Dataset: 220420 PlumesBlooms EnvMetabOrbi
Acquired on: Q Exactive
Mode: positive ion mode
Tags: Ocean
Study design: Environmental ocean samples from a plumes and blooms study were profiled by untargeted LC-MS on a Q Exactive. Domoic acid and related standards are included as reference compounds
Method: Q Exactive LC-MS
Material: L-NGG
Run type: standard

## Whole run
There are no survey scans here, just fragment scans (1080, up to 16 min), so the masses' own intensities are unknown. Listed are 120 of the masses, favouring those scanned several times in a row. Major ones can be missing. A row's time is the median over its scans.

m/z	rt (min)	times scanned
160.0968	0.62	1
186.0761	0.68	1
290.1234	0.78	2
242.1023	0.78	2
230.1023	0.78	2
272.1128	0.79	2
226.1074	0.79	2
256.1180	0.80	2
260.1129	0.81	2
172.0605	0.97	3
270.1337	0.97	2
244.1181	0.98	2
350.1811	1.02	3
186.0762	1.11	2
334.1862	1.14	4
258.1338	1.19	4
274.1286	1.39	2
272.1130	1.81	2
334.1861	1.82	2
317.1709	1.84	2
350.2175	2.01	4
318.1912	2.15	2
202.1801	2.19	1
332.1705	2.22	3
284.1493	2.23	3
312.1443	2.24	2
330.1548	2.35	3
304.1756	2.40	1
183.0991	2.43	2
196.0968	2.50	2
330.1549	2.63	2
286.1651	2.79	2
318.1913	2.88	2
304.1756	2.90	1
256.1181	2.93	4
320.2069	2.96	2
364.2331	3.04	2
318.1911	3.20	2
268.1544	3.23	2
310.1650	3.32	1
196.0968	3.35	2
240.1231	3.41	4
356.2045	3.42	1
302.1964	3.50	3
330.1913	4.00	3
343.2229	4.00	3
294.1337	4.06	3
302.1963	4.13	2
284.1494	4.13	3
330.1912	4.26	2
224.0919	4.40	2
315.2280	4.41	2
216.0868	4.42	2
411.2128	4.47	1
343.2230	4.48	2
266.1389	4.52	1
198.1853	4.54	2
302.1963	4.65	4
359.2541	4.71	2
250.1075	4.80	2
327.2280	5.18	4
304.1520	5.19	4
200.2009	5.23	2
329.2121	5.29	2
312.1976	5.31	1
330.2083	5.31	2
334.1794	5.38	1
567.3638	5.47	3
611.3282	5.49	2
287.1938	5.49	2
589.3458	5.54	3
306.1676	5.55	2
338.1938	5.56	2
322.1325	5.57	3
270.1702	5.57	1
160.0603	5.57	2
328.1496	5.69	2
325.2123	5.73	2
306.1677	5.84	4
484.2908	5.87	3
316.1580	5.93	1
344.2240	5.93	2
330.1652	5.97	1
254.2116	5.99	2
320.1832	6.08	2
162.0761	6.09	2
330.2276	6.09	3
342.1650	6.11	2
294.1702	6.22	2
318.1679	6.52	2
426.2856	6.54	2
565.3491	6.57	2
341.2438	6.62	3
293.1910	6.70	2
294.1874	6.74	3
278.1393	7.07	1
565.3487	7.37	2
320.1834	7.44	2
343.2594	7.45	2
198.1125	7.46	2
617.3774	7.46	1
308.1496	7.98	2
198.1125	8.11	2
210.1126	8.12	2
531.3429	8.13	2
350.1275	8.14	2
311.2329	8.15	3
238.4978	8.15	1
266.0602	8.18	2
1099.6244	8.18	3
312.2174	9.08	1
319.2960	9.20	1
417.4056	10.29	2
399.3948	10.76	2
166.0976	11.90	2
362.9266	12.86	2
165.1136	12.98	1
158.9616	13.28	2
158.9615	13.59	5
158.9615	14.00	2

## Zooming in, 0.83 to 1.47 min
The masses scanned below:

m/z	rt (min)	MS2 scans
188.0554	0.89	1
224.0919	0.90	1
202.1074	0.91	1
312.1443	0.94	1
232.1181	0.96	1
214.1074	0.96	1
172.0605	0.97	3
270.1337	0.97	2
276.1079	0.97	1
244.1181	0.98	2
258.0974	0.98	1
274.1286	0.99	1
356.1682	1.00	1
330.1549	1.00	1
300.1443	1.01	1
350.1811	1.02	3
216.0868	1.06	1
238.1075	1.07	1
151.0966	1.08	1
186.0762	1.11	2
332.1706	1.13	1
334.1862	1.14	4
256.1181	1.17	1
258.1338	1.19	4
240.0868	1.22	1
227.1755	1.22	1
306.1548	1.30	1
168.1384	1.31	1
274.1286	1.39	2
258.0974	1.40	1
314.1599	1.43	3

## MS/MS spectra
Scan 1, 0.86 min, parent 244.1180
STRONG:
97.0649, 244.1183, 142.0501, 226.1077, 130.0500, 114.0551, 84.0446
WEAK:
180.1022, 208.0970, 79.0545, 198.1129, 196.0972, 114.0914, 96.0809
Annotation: Fragment formulas: 226.1077 C11H16NO4+, 114.0551 C5H8NO2+, 97.0649 C6H9O+, 84.0446 C4H6NO+. Ion formula C11H18NO5+; adduct and structure open. Likely class: Carboxylic acids and derivatives.

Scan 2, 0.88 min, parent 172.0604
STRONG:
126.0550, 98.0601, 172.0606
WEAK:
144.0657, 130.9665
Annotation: Fragments: 126.0550 C6H8NO2+, 98.0601 C5H8NO+. Ion formula C7H10NO4+; adduct and structure open.

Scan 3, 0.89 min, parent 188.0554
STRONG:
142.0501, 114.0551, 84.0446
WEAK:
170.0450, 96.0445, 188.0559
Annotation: Assigned product ions: 114.0551 C5H8NO2+, 84.0446 C4H6NO+. Tentatively 1-(carboxymethyl)-5-oxopyrrolidine-2-carboxylic acid, O=C(O)CN1C(=O)CCC1C(=O)O (C7H9NO5, [M+H]+). Likely class: Carboxylic acids and derivatives.
Possible structures for C7H9NO5 [M+H]+ (probability):
- 1-(carboxymethyl)-5-oxopyrrolidine-2-carboxylic acid, O=C(O)CN1C(=O)CCC1C(=O)O (0.51)
- O=C(O)C(=O)C1CNC(C(=O)O)C1 (in silico) (0.04)
- something else (0.45)

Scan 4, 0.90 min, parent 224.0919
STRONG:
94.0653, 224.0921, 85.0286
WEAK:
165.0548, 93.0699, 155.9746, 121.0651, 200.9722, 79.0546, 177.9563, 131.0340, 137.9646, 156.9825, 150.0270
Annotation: Fragments: 165.0548 C9H9O3+, 121.0651 C8H9O+, 94.0653 C6H8N+, 93.0699 C7H9+, 85.0286 C4H5O2+, 79.0546 C6H7+. Ion formula C11H14NO4+; adduct and structure open.
Possible structures for C11H14NO4 [M]+ (probability):
- Cc1cc[n+](C(CCC(=O)O)C(=O)O)cc1 (in silico) (0.06)
- Cc1ccc[n+](C(CCC(=O)O)C(=O)O)c1 (in silico) (0.06)
- something else (0.88)

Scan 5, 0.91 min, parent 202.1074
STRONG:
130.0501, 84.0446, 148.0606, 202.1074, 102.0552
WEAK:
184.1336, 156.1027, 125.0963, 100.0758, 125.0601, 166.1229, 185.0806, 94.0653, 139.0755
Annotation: Peaks explained: 156.1027 C8H14NO2+, 148.0606 C5H10NO4+, 102.0552 C4H8NO2+, 84.0446 C4H6NO+. Ion C9H16NO4+, likely [M+H]+ of C9H15NO4; structure open. Likely class: Carboxylic acids and derivatives.

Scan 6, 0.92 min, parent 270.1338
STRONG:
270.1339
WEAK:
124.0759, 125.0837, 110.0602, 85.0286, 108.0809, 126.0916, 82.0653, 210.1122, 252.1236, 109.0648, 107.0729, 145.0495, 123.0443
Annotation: Peaks explained: 124.0759 C7H10NO+, 110.0602 C6H8NO+, 108.0809 C7H10N+, 85.0286 C4H5O2+. Ion formula C13H20NO5+; adduct and structure open.

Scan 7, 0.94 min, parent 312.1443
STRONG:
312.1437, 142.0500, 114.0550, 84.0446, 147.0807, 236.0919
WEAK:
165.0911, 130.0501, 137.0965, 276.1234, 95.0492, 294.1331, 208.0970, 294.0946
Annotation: Fragments: 147.0807 C10H11O+, 114.0550 C5H8NO2+, 84.0446 C4H6NO+. Ion formula C15H22NO6+; adduct and structure open.

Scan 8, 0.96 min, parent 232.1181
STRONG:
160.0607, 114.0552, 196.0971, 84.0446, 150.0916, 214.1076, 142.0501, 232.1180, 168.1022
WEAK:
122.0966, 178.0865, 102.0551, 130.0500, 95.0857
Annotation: Ion C10H18NO5+, likely [M+H]+ of C10H17NO5; structure open. Likely class: Carboxylic acids and derivatives.

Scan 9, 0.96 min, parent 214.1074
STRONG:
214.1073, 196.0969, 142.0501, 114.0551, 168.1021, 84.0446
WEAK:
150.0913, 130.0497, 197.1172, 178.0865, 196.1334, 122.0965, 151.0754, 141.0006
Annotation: Elutes with scan 8, and the two masses fit one molecule, C10H17NO5, as [M+H]+ there and [M+H-H2O]+ here. That would make the ion C10H16NO4+.

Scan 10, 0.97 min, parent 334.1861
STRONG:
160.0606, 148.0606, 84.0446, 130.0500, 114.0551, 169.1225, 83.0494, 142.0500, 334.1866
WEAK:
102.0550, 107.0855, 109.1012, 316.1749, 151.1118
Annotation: Assigned product ions: 160.0606 C6H10NO4+, 148.0606 C5H10NO4+, 114.0551 C5H8NO2+, 84.0446 C4H6NO+. Ion C15H28NO7+, likely [M+H]+ of C15H27NO7; structure open. Likely class: Carboxylic acids and derivatives.

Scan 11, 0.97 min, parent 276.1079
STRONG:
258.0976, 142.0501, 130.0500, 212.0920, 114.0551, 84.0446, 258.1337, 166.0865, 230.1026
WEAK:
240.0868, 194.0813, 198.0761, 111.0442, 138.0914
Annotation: Assigned product ions: 258.0976 C11H16NO6+, 230.1026 C10H16NO5+, 212.0920 C10H14NO4+, 166.0865 C9H12NO2+, 114.0551 C5H8NO2+, 84.0446 C4H6NO+. Ion formula C11H18NO7+; adduct and structure open. Likely class: Carboxylic acids and derivatives.

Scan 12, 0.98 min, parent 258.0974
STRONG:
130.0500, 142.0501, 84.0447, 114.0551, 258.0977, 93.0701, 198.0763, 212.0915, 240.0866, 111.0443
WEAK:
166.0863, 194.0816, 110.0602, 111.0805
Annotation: Fragment formulas: 114.0551 C5H8NO2+, 84.0447 C4H6NO+. Ion formula C11H16NO6+; adduct and structure open. Likely class: Carboxylic acids and derivatives.

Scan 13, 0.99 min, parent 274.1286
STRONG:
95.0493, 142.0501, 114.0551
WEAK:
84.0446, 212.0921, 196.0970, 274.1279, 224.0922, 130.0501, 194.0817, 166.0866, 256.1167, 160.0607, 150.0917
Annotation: Peaks explained: 114.0551 C5H8NO2+, 95.0493 C6H7O+, 84.0446 C4H6NO+. Ion C12H20NO6+, likely [M+H]+ of C12H19NO6; structure open.

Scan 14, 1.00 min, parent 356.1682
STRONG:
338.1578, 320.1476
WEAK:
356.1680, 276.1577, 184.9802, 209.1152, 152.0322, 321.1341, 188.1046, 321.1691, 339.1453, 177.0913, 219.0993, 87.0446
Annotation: Fragment formulas: 338.1578 C15H25NNaO6+, 276.1577 C14H23NNaO3+. Best ion formula, uncertain: C15H27NNaO7+.

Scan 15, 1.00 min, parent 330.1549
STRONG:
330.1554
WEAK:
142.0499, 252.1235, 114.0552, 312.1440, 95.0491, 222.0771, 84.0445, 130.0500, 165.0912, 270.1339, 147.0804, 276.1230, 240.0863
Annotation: Peaks explained: 312.1440 C15H22NO6+, 252.1235 C13H18NO4+, 114.0552 C5H8NO2+. Ion formula C15H24NO7+; adduct and structure open.

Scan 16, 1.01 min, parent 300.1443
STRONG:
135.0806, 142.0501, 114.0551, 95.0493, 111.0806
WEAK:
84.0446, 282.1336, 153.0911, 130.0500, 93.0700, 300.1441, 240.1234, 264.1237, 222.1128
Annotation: Ion formula C14H22NO6+; adduct and structure open. Likely class: Carboxylic acids and derivatives.

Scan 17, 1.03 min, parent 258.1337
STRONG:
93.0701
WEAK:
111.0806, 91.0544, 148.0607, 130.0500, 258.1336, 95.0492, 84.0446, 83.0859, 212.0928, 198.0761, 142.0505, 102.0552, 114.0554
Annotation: Assigned product ions: 148.0607 C5H10NO4+, 111.0806 C7H11O+, 95.0492 C6H7O+, 93.0701 C7H9+, 91.0544 C7H7+, 84.0446 C4H6NO+. Ion formula C12H20NO5+; adduct and structure open. Likely class: Carboxylic acids and derivatives.

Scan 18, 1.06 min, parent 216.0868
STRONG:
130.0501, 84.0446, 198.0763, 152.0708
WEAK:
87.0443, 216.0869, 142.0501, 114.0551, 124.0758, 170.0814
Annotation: Assigned product ions: 198.0763 C9H12NO4+, 152.0708 C8H10NO2+, 114.0551 C5H8NO2+, 87.0443 C4H7O2+, 84.0446 C4H6NO+. Ion C9H14NO5+, likely [M+H]+ of C9H13NO5; structure open. Likely class: Carboxylic acids and derivatives.

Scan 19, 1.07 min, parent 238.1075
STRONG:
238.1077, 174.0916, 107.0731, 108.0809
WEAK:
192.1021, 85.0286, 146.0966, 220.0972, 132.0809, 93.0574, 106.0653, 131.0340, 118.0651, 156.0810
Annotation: Fragments: 192.1021 C11H14NO2+, 174.0916 C11H12NO+, 108.0809 C7H10N+, 85.0286 C4H5O2+. [M+H]+ of C12H15NO4; a weak lead is 2-(4-methylanilino)pentanedioic acid, Cc1ccc(NC(CCC(=O)O)C(=O)O)cc1 or something close to it. Likely class: Carboxylic acids and derivatives.
Possible structures for C12H15NO4 [M+H]+ (probability):
- 2-(4-methylanilino)pentanedioic acid, Cc1ccc(NC(CCC(=O)O)C(=O)O)cc1 (0.35)
- something else (0.65)

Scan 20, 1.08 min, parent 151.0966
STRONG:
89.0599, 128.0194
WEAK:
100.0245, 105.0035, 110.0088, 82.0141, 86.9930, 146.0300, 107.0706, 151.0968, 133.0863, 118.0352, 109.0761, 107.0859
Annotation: [M+H]+ of C6H14O4, probably Triethylene glycol, OCCOCCOCCO. Likely class: Organooxygen compounds.
Possible structures for C6H14O4 [M+H]+ (probability):
- Triethylene glycol, OCCOCCOCCO (0.80)
- something else (0.20)

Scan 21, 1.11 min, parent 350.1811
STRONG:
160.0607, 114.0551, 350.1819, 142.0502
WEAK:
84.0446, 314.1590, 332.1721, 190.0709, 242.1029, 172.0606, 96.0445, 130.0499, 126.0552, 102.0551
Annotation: Assigned product ions: 332.1721 C15H26NO7+, 190.0709 C7H12NO5+, 160.0607 C6H10NO4+, 114.0551 C5H8NO2+, 84.0446 C4H6NO+. Ion C15H28NO8+, likely [M+H]+ of C15H27NO8; structure open. Likely class: Carboxylic acids and derivatives.

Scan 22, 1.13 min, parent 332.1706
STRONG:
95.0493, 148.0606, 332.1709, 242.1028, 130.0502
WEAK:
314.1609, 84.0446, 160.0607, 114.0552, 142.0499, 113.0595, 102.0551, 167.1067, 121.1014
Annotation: Fragment formulas: 148.0606 C5H10NO4+, 95.0493 C6H7O+. Ion formula C15H26NO7+; adduct and structure open. Likely class: Carboxylic acids and derivatives.

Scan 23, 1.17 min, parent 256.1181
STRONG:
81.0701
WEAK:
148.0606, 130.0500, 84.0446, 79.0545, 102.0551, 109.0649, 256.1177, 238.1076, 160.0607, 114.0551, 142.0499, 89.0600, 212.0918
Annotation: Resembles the [M+H]+ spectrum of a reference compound (CCCC=CC(=O)NC(CCC(=O)O)C(=O)O, m/z 244.1179); the precursor differs by +C. So [M+H]+ of C12H17NO5. The scaffold is a hypothesis.

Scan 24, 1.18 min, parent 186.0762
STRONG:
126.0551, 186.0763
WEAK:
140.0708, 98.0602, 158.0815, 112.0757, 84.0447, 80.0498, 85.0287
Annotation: Assigned ions: 140.0708 C7H10NO2+, 126.0551 C6H8NO2+, 98.0602 C5H8NO+. Ion formula C8H12NO4+; adduct and structure open.
Possible structures for C8H13NO5 [M+H-H2O]+ (probability):
- 2-(2-oxopropylamino)pentanedioic acid, CC(=O)CNC(CCC(=O)O)C(=O)O (0.34)
- something else (0.66)

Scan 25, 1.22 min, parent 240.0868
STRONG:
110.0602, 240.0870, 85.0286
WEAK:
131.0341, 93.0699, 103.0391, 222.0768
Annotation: Fragments: 131.0341 C5H7O4+, 110.0602 C6H8NO+, 85.0286 C4H5O2+. Ion formula C11H14NO5+; adduct and structure open.

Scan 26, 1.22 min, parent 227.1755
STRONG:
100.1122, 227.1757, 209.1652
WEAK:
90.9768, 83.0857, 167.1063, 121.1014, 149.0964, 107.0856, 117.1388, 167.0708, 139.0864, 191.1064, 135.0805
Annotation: Assigned product ions: 209.1652 C12H21N2O+, 100.1122 C6H14N+. Ion formula C12H23N2O2+; adduct and structure open.

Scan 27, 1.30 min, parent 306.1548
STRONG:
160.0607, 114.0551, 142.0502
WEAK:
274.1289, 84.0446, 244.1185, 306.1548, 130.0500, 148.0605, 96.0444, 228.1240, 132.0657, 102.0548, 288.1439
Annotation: Assigned ions: 274.1289 C12H20NO6+, 160.0607 C6H10NO4+, 114.0551 C5H8NO2+. Ion C13H24NO7+, likely [M+H]+ of C13H23NO7; structure open. Likely class: Carboxylic acids and derivatives.

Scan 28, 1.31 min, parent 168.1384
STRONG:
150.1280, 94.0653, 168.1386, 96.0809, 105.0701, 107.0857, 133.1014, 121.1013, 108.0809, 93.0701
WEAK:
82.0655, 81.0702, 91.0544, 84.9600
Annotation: Ion formula C10H18NO+; adduct and structure open.

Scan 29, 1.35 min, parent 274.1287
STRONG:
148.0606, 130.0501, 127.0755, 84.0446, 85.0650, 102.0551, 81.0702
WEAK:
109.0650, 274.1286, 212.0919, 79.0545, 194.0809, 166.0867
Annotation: Fragment formulas: 148.0606 C5H10NO4+, 127.0755 C7H11O2+. Ion formula C12H20NO6+; adduct and structure open. Likely class: Carboxylic acids and derivatives.

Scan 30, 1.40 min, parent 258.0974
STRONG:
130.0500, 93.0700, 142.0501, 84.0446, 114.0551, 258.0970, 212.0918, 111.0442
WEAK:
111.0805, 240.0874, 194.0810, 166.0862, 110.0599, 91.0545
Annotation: Assigned product ions: 212.0918 C10H14NO4+, 114.0551 C5H8NO2+, 93.0700 C7H9+, 84.0446 C4H6NO+. Ion C11H16NO6+, likely [M+H]+ of C11H15NO6; structure open. Likely class: Carboxylic acids and derivatives.

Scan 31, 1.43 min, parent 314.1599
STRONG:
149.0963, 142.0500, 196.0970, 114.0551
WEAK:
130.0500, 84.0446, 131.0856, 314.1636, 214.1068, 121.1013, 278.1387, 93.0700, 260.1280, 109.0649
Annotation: Assigned ions: 196.0970 C10H14NO3+, 149.0963 C10H13O+, 114.0551 C5H8NO2+. Ion C15H24NO6+, likely [M+H]+ of C15H23NO6; structure open.

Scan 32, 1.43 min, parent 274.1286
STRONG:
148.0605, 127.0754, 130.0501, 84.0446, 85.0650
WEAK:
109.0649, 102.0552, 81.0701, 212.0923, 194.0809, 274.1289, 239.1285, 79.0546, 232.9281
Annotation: Fragments: 148.0605 C5H10NO4+, 127.0754 C7H11O2+, 85.0650 C5H9O+, 84.0446 C4H6NO+. Ion C12H20NO6+, likely [M+H]+ of C12H19NO6; structure open. Likely class: Carboxylic acids and derivatives.

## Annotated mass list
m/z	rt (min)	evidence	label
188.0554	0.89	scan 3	tentatively 1-(carboxymethyl)-5-oxopyrrolidine-2-carboxylic acid, C7H9NO5 [M+H]+
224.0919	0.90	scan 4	C11H14NO4+
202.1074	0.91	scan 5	probably C9H15NO4 [M+H]+
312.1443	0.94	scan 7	C15H22NO6+
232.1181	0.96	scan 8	probably C10H17NO5 [M+H]+
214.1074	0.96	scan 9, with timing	probably [M+H-H2O]+ of the molecule that gives 232.1181 (C10H17NO5)
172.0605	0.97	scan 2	C7H10NO4+
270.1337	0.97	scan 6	C13H20NO5+
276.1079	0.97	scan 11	C11H18NO7+
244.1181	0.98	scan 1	C11H18NO5+
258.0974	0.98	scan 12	C11H16NO6+
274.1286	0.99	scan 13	probably C12H19NO6 [M+H]+
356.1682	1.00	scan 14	tentatively C15H27NNaO7+
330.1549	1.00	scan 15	C15H24NO7+
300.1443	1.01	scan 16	C14H22NO6+
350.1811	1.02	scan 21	probably C15H27NO8 [M+H]+
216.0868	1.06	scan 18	probably C9H13NO5 [M+H]+
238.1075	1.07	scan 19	tentatively 2-(4-methylanilino)pentanedioic acid or an isomer, C12H15NO4 [M+H]+
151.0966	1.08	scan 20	likely Triethylene glycol, C6H14O4 [M+H]+, usually a lab contaminant
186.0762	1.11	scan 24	C8H12NO4+
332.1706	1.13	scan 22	C15H26NO7+
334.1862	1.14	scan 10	probably C15H27NO7 [M+H]+
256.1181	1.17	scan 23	probably C12H17NO5 [M+H]+
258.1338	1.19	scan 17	C12H20NO5+
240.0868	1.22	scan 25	C11H14NO5+
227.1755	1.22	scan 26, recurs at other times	C12H23N2O2+ (perhaps background, or a peak's tail)
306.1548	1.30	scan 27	probably C13H23NO7 [M+H]+
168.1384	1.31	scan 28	C10H18NO+
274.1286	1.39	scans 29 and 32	probably C12H19NO6 [M+H]+
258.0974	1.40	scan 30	probably C11H15NO6 [M+H]+
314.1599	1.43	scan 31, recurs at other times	probably C15H23NO6 [M+H]+ (perhaps background, or a peak's tail)

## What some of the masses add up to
- At 0.96 min, 2 masses probably come from one molecule, C10H17NO5: 232.1181 [M+H]+ and 214.1074 [M+H-H2O]+.